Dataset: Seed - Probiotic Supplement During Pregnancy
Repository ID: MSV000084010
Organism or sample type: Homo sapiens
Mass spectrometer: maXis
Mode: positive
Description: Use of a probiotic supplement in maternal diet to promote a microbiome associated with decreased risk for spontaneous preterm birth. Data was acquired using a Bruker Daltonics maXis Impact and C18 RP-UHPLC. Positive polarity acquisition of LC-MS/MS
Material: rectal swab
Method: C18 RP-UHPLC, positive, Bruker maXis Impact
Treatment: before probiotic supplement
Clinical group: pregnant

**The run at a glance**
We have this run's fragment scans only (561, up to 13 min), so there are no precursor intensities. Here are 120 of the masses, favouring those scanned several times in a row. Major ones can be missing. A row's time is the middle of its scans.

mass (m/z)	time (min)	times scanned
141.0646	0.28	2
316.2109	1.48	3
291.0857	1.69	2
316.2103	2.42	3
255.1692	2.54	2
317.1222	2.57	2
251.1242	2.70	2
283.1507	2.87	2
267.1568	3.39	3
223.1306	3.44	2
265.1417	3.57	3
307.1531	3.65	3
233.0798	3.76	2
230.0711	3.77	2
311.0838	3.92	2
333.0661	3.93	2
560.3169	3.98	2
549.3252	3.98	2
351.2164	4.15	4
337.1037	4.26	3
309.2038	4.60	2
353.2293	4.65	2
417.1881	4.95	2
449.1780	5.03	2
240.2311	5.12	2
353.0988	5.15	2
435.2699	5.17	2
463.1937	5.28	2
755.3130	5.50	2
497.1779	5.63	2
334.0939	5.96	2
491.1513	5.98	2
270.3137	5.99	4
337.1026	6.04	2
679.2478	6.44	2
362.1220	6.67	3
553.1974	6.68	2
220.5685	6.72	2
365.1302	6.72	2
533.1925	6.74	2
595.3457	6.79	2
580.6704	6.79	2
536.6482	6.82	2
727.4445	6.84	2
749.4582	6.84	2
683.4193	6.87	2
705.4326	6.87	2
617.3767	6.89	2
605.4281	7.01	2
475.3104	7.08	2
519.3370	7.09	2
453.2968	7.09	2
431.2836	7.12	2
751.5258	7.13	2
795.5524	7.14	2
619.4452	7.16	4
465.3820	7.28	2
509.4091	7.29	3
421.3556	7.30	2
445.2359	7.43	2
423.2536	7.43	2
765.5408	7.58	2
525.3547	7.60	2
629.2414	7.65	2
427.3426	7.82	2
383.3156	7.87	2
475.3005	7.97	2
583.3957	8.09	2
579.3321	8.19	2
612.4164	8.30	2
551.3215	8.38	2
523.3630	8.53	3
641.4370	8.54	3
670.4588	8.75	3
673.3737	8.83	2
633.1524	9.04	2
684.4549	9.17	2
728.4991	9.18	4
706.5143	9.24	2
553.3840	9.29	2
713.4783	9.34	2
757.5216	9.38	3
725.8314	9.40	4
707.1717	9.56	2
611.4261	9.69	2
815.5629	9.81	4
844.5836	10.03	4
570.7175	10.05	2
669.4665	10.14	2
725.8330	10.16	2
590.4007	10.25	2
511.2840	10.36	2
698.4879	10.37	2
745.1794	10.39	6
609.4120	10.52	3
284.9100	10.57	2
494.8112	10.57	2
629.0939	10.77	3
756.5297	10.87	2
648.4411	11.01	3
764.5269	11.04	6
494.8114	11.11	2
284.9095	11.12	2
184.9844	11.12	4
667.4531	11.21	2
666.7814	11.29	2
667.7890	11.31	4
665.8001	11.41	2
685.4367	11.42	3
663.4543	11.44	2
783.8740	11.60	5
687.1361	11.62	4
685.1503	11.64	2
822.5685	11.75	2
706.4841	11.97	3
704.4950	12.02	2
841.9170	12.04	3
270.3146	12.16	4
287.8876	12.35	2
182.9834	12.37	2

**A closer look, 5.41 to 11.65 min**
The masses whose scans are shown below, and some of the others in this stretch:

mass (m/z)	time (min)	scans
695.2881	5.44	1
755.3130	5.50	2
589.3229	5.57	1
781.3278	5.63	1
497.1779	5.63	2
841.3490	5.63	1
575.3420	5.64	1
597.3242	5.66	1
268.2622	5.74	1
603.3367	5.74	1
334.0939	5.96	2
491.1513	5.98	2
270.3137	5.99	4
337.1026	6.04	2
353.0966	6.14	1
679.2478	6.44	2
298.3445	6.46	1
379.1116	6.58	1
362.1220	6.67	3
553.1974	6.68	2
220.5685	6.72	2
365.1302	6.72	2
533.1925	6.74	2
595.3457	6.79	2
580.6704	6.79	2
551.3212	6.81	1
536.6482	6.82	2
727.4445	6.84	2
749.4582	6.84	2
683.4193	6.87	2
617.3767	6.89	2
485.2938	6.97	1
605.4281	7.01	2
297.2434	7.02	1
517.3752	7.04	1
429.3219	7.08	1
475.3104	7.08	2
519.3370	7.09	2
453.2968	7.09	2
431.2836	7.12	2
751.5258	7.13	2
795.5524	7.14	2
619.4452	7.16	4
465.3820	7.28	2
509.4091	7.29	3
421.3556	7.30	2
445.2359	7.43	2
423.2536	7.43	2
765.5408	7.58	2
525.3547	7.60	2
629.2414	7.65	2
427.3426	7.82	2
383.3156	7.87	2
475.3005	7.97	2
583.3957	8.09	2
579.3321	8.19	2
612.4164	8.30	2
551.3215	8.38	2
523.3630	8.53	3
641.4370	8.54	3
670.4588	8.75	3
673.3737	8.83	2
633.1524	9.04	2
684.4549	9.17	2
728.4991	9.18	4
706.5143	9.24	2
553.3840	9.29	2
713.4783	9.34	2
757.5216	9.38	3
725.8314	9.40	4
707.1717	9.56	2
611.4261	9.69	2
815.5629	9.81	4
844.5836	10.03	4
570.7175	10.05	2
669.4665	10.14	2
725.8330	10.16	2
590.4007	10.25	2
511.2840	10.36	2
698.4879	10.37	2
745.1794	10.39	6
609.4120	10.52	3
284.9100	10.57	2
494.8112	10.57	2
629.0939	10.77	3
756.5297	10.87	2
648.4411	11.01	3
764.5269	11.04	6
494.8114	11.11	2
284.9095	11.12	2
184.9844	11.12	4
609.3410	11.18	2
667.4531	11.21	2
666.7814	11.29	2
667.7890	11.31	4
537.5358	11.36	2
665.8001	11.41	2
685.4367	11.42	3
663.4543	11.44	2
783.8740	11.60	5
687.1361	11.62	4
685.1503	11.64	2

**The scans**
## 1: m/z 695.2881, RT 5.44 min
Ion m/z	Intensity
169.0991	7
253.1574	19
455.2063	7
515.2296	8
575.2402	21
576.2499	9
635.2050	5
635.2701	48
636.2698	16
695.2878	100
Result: Neutral losses: C2H4O2 to 635.2701, C6H12O6 to 515.2296.

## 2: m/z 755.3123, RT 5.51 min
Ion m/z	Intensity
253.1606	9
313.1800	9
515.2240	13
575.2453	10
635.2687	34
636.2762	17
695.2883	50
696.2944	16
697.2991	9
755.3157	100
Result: Ion formula probably C34H52NaO17+.
Peak assignments: 253.1606 C18H21O+; 515.2240 C26H36NaO9+; 575.2453 C28H40NaO11+ (C6H12O6 lost); 695.2883 C32H48NaO15+ (C2H4O2 lost); 697.2991 C32H50NaO15+ (C2H2O2 lost); 755.3157 precursor

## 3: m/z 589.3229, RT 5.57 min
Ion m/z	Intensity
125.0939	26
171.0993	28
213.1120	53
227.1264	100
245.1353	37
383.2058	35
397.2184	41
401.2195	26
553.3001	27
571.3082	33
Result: Ion formula probably C29H49O12+.
Peak assignments: 213.1120 C11H17O4+; 227.1264 C12H19O4+; 245.1353 C19H17+; 383.2058 C20H31O7+; 397.2184 C21H33O7+ (C8H16O5 lost); 401.2195 C20H33O8+ (C9H16O4 lost); 553.3001 C29H45O10+ (2 H2O lost); 571.3082 C29H47O11+ (H2O lost)

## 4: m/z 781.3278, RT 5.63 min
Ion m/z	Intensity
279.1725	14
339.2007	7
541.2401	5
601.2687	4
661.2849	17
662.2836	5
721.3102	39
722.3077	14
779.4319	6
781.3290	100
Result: Ion C36H54NaO17+, likely [M+Na]+ of C36H54O17; structure open.
Peak assignments: 339.2007 C15H31O8+; 781.3290 precursor

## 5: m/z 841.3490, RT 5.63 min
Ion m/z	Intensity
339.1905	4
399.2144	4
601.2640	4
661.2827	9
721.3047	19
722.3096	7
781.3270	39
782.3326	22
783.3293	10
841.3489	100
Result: Neutral losses: C2H4O2 to 781.3270, C6H12O6 to 661.2827.

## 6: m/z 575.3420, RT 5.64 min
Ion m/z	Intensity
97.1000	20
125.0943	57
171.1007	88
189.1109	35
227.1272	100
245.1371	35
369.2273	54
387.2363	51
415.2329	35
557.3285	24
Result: Ion formula probably C29H51O11+.
Peak assignments: 97.1000 C7H13+; 171.1007 C9H15O3+; 189.1109 C9H17O4+; 227.1272 C12H19O4+; 245.1371 C12H21O5+; 369.2273 C20H33O6+; 387.2363 C20H35O7+ (C9H16O4 lost); 415.2329 C21H35O8+ (C8H16O3 lost); 557.3285 C29H49O10+ (H2O lost)

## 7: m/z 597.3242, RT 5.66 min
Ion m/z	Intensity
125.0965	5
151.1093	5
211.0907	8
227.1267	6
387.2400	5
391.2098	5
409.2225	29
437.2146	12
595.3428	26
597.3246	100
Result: Ion formula probably C29H50NaO11+.
Peak assignments: 125.0965 C8H13O+; 151.1093 C8H16NaO+; 391.2098 C20H32NaO6+; 437.2146 C21H34NaO8+ (C8H16O3 lost); 597.3246 precursor

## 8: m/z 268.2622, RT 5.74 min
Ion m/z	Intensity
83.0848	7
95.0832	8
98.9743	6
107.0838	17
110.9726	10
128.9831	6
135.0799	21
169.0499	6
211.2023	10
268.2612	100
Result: Ion formula probably C17H34NO+. A better scan would help confirm this.

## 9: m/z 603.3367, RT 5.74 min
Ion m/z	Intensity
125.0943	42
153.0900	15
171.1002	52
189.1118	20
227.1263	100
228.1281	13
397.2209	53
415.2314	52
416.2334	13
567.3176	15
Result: Ion formula probably C30H51O12+.
Peak assignments: 153.0900 C9H13O2+; 171.1002 C9H15O3+; 189.1118 C9H17O4+; 227.1263 C12H19O4+; 397.2209 C21H33O7+; 415.2314 C21H35O8+ (C9H16O4 lost); 567.3176 C30H47O10+ (2 H2O lost)

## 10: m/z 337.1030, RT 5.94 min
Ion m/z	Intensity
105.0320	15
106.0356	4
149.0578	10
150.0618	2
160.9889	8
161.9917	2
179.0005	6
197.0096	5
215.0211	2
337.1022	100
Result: The ion is C18H18NaO5+. Another ion of the same compound would help confirm this.

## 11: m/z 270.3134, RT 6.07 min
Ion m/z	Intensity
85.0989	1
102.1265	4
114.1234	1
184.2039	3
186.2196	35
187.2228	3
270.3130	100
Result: The ion is C18H40N+. A better scan would help confirm this.

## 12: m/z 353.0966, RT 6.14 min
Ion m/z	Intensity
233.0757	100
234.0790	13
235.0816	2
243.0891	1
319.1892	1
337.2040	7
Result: Ion formula probably C18H18NaO6+. A better scan would help confirm this. Much of the strong signal is not assigned to this ion.

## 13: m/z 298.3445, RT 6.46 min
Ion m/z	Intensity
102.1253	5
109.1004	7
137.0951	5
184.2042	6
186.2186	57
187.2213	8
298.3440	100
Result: The ion is C20H44N+. A better scan would help confirm this.

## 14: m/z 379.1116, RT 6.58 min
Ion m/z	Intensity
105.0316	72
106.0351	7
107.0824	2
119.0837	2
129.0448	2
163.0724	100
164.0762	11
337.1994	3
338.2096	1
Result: Ion formula probably C20H20NaO6+. A better scan would help confirm this.
Peak assignments: 105.0316 C5H6NaO+; 163.0724 C8H12NaO2+

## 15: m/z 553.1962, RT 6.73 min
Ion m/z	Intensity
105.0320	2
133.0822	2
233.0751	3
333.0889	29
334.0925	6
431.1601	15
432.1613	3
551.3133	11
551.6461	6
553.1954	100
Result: Ion formula probably C30H31O10+. What was isolated is the M+2 isotope of that ion.

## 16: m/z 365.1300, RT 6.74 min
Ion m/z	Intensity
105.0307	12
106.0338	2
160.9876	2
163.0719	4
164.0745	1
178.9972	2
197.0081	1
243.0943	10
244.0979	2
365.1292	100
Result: Ranked ion formulas (unconfirmed): C16H21N4O4S+ 0.12.

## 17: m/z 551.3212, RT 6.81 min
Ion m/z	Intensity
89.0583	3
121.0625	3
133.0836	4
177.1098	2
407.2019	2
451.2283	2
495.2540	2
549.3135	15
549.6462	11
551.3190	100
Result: Neutral losses: C4H8 to 495.2540. Low-mass fragments fit 89.0583 C4H9O2+. Possible markers: 89.0583 (polyethylene glycol unit).

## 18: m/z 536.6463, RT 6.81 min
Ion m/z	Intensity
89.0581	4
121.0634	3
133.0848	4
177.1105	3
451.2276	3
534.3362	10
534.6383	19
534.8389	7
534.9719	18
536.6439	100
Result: Reads as inorganic or metal-containing ion. A better scan would help confirm this.

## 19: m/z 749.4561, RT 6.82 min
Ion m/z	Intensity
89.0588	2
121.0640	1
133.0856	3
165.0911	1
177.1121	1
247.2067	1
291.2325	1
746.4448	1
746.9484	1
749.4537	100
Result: Low-mass fragments fit 89.0588 C4H9O2+. Possible markers: 89.0588 (polyethylene glycol unit).

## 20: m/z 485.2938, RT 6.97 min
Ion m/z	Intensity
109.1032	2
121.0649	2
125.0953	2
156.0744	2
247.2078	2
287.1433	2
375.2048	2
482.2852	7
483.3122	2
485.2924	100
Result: Low-mass fragments fit 109.1032 C8H13+.

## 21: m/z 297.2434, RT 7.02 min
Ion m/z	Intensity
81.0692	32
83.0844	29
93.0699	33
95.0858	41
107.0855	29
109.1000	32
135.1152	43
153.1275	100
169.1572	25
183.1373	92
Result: The ion is C18H33O3+.
Peak assignments: 81.0692 C6H9+; 83.0844 C6H11+; 93.0699 C7H9+; 95.0858 C7H11+; 107.0855 C8H11+ (C10H22O3 lost); 109.1000 C8H13+ (C10H20O3 lost); 135.1152 C10H15+ (C8H18O3 lost); 153.1275 C10H17O+ (C8H16O2 lost); 169.1572 C11H21O+ (C7H12O2 lost); 183.1373 C11H19O2+ (C7H14O lost)

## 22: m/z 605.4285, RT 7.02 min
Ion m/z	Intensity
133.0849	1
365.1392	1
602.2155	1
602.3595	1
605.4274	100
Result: Ion formula probably C32H61O10+. Another ion of the same compound would help confirm this.

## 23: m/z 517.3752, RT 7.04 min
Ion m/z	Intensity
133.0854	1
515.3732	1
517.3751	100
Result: [M+Na]+ of C26H54O8; a weak lead is Dodecylheptaglycol, CCCCCCCCCCCCOCCOCCOCCOCCOCCOCCOCCO or something close to it. A better scan would help confirm this.
Peak assignments: 133.0854 C6H13O3+

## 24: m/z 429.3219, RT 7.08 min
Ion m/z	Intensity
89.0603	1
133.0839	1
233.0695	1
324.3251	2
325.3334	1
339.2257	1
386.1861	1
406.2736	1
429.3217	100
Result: The ion is C24H45O6+. A better scan would help confirm this.

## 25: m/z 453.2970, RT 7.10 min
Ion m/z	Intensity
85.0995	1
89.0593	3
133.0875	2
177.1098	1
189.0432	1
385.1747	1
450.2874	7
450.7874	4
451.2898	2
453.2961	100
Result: Low-mass fragments fit 89.0593 C4H9O2+, 85.0995 C6H13+. Possible markers: 89.0593 (polyethylene glycol unit).

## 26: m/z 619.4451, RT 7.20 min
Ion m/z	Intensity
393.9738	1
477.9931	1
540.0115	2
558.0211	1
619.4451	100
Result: Ion formula probably C31H64NaO10+. Another ion of the same compound would help confirm this.

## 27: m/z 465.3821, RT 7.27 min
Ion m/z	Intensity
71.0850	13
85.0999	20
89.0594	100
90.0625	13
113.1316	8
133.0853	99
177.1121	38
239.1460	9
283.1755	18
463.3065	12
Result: [M+H]+ of C25H52O7; a weak lead is CCCCCCCCCCCCCOCCOCCOCCOCCOCCOCCO or something close to it.
Possible structures for C25H52O7 [M+H]+ (probability): CCCCCCCCCCCCCOCCOCCOCCOCCOCCOCCO 0.42; CC(C)CCCCCCCCCCOCCOCCOCCOCCOCCOCCO 0.05; not listed 0.53
Peak assignments: 71.0850 C5H11+; 85.0999 C6H13+; 113.1316 C8H17+; 283.1755 C12H27O7+ (C13H26 lost)

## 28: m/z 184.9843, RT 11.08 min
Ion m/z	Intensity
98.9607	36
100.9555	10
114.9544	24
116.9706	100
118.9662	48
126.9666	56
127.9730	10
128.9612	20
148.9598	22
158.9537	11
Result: Reads as inorganic or metal-containing ion.

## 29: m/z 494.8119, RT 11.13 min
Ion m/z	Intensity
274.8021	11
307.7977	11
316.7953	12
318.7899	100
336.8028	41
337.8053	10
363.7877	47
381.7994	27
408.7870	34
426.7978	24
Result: Reads as inorganic or metal-containing ion.

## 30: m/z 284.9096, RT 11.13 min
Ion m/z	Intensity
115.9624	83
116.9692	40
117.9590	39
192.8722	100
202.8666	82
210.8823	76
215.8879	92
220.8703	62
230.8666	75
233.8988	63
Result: Reads as inorganic or metal-containing ion. A better scan would help confirm this.

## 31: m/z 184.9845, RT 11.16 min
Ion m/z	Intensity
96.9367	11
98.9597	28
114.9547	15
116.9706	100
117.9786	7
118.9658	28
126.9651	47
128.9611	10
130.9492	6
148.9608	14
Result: Reads as inorganic or metal-containing ion.

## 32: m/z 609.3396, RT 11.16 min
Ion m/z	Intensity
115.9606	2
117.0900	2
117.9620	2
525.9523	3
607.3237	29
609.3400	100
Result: Ion formula probably C34H50NaO8+. A better scan would help confirm this.

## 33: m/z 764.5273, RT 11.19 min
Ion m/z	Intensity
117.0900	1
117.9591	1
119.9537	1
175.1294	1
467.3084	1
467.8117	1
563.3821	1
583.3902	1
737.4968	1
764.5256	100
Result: Ion formula probably C43H75NO8P+. A better scan would help confirm this.

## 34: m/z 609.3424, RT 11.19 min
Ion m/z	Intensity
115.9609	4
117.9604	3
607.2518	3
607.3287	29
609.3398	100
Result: Ion formula probably C34H50NaO8+. A better scan would help confirm this.

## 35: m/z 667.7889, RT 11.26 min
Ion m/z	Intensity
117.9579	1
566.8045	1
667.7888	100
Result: Reads as inorganic or metal-containing ion. A better scan would help confirm this.

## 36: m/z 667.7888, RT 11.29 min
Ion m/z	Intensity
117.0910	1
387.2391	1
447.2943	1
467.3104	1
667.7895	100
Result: Reads as inorganic or metal-containing ion. A better scan would help confirm this.

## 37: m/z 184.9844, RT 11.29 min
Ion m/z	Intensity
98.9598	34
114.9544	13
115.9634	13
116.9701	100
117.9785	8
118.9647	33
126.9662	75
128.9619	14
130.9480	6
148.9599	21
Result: Reads as inorganic or metal-containing ion.

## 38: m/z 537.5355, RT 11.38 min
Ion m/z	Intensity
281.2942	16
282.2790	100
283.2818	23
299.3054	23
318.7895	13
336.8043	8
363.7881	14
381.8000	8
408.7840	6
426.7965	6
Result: [M+H]+ of C34H68N2O2; a weak lead is N-[2-(hexadecanoylamino)ethyl]hexadecanamide, CCCCCCCCCCCCCCCC(=O)NCCNC(=O)CCCCCCCCCCCCCCC or something close to it. A better scan would help confirm this.
Peak assignments: 281.2942 C18H37N2+; 282.2790 C18H36NO+; 299.3054 C18H39N2O+

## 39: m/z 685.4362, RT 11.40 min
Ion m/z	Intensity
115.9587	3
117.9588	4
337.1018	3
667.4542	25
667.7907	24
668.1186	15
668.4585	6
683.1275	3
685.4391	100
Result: Ion formula probably C42H63NaO4P+. Another ion of the same compound would help confirm this.

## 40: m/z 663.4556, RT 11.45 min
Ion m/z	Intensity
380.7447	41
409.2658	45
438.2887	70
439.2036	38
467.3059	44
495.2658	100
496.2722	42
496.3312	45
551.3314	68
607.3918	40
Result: [M+H]+ of C42H63O4P; best candidate, uncertain: Tris(2,4-di-tert-butylphenyl)phosphate, CC(C)(C)c1ccc(OP(=O)(Oc2ccc(C(C)(C)C)cc2C(C)(C)C)Oc2ccc(C(C)(C)C)cc2C(C)(C)C)c(C(C)(C)C)c1.
Possible structures for C42H63O4P [M+H]+ (probability): Tris(2,4-di-tert-butylphenyl)phosphate, CC(C)(C)c1ccc(OP(=O)(Oc2ccc(C(C)(C)C)cc2C(C)(C)C)Oc2ccc(C(C)(C)C)cc2C(C)(C)C)c(C(C)(C)C)c1 0.51; not listed 0.49
Peak assignments: 439.2036 C26H32O4P+; 495.2658 C30H40O4P+ (C12H24 lost); 551.3314 C34H48O4P+ (C8H16 lost); 607.3918 C38H56O4P+ (C4H8 lost)

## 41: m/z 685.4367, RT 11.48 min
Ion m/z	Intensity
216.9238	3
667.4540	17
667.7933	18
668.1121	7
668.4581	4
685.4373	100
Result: Comes out with scan 40, and the two masses fit one molecule, C42H63O4P, as [M+H]+ there and [M+Na]+ here. So this ion is probably C42H63NaO4P+.

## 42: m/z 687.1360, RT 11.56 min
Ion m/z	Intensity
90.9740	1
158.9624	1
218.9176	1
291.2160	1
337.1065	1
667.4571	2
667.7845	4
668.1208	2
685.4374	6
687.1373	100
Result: Reads as inorganic or metal-containing ion. A better scan would help confirm this.

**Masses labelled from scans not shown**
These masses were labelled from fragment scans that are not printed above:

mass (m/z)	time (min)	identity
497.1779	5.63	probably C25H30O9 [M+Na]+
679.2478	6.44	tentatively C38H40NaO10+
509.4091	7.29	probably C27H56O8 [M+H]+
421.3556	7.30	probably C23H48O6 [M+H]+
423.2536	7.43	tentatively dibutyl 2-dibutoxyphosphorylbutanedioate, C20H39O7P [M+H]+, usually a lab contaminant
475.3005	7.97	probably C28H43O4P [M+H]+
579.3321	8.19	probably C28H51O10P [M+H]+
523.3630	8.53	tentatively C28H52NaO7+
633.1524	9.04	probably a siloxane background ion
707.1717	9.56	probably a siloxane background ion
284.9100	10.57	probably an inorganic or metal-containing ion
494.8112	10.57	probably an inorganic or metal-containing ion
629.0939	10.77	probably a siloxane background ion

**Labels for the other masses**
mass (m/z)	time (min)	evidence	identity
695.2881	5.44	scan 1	unlabelled
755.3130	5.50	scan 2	tentatively C34H52NaO17+
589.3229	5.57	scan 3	tentatively C29H49O12+
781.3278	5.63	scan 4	probably C36H54O17 [M+Na]+
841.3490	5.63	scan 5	unlabelled
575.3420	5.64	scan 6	tentatively C29H51O11+
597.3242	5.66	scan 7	tentatively C29H50NaO11+
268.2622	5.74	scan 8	tentatively C17H34NO+
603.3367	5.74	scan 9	tentatively C30H51O12+
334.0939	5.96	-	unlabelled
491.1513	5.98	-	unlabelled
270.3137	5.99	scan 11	probably C18H40N+
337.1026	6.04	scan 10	probably C18H18NaO5+
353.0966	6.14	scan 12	tentatively C18H18NaO6+ (the spectrum may be mixed)
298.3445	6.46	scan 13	probably C20H44N+
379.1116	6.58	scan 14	tentatively C20H20NaO6+
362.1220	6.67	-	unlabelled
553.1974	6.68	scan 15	perhaps an isotope peak of C30H31O10+
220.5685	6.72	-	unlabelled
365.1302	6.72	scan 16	unlabelled
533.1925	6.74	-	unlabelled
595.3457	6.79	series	probably a PEG-type polymer or detergent, in a series 44.026 Da apart in neutral mass
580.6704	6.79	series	probably a PEG-type polymer or detergent, in a series 44.026 Da apart in neutral mass
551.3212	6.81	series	probably a PEG-type polymer or detergent, in a series 44.026 Da apart in neutral mass
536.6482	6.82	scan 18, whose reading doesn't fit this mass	probably a PEG-type polymer or detergent, in a series 44.026 Da apart in neutral mass
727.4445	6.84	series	probably a PEG-type polymer or detergent, in a series 44.026 Da apart in neutral mass
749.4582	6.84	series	probably a PEG-type polymer or detergent, in a series 44.026 Da apart in neutral mass
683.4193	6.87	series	probably a PEG-type polymer or detergent, in a series 44.026 Da apart in neutral mass
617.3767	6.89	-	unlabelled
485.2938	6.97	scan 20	unlabelled
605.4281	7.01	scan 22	tentatively C32H61O10+, in a PEG-type series, so probably a contaminant
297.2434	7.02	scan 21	C18H33O3+
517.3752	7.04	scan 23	tentatively Dodecylheptaglycol or an isomer, C26H54O8 [M+Na]+, usually a lab contaminant
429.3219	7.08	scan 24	probably C24H45O6+, in a PEG-type series, so probably a contaminant
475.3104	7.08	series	probably a PEG-type polymer or detergent, in a series 44.026 Da apart in neutral mass
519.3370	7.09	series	probably a PEG-type polymer or detergent, in a series 44.026 Da apart in neutral mass
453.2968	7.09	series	probably a PEG-type polymer or detergent, in a series 44.026 Da apart in neutral mass
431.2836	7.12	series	probably a PEG-type polymer or detergent, in a series 44.026 Da apart in neutral mass
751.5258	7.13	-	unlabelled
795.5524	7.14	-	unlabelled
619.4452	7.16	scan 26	tentatively C31H64NaO10+
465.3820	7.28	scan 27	tentatively CCCCCCCCCCCCCOCCOCCOCCOCCOCCOCCO or an isomer, C25H52O7 [M+H]+, usually a lab contaminant
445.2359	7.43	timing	probably [M+Na]+ of the molecule that gives 423.2536 (tentatively dibutyl 2-dibutoxyphosphorylbutanedioate), usually a lab contaminant
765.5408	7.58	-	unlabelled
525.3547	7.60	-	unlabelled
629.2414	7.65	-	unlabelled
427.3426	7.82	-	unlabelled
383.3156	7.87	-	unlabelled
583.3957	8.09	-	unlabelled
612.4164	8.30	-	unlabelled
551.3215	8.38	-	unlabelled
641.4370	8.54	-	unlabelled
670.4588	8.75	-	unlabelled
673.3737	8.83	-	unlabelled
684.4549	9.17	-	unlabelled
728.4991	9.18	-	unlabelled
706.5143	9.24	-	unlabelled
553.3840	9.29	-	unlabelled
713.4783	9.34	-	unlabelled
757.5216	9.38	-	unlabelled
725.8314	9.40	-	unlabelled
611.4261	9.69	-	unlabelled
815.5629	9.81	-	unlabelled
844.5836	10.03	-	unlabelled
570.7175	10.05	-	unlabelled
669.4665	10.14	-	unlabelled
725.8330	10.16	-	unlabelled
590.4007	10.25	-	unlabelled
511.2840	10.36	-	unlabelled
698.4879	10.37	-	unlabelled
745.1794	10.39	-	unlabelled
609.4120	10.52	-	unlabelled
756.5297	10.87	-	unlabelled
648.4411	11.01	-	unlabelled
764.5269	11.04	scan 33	tentatively C43H75NO8P+
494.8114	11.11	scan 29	probably an inorganic or metal-containing ion
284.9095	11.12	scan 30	probably an inorganic or metal-containing ion
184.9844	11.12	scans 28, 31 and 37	probably an inorganic or metal-containing ion
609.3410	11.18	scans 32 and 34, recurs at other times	tentatively C34H50NaO8+ (perhaps background, or a peak's tail)
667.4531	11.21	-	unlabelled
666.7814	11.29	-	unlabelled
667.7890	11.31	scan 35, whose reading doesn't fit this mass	unlabelled
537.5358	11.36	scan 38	tentatively N-[2-(hexadecanoylamino)ethyl]hexadecanamide or an isomer, C34H68N2O2 [M+H]+, usually a lab contaminant
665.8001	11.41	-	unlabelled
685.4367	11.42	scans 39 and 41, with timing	probably [M+Na]+ of the molecule that gives 663.4543 (tentatively Tris(2,4-di-tert-butylphenyl)phosphate), usually a lab contaminant
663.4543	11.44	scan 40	tentatively Tris(2,4-di-tert-butylphenyl)phosphate, C42H63O4P [M+H]+, usually a lab contaminant
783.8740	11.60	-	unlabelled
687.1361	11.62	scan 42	probably an inorganic or metal-containing ion
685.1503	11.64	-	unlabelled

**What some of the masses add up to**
- At 7.43 min, 2 masses probably come from one molecule, tentatively dibutyl 2-dibutoxyphosphorylbutanedioate (C20H39O7P), usually a lab contaminant: 423.2536 [M+H]+ and 445.2359 [M+Na]+.
- At 11.44 min, 2 masses probably come from one molecule, tentatively Tris(2,4-di-tert-butylphenyl)phosphate (C42H63O4P), usually a lab contaminant: 663.4543 [M+H]+ and 685.4367 [M+Na]+.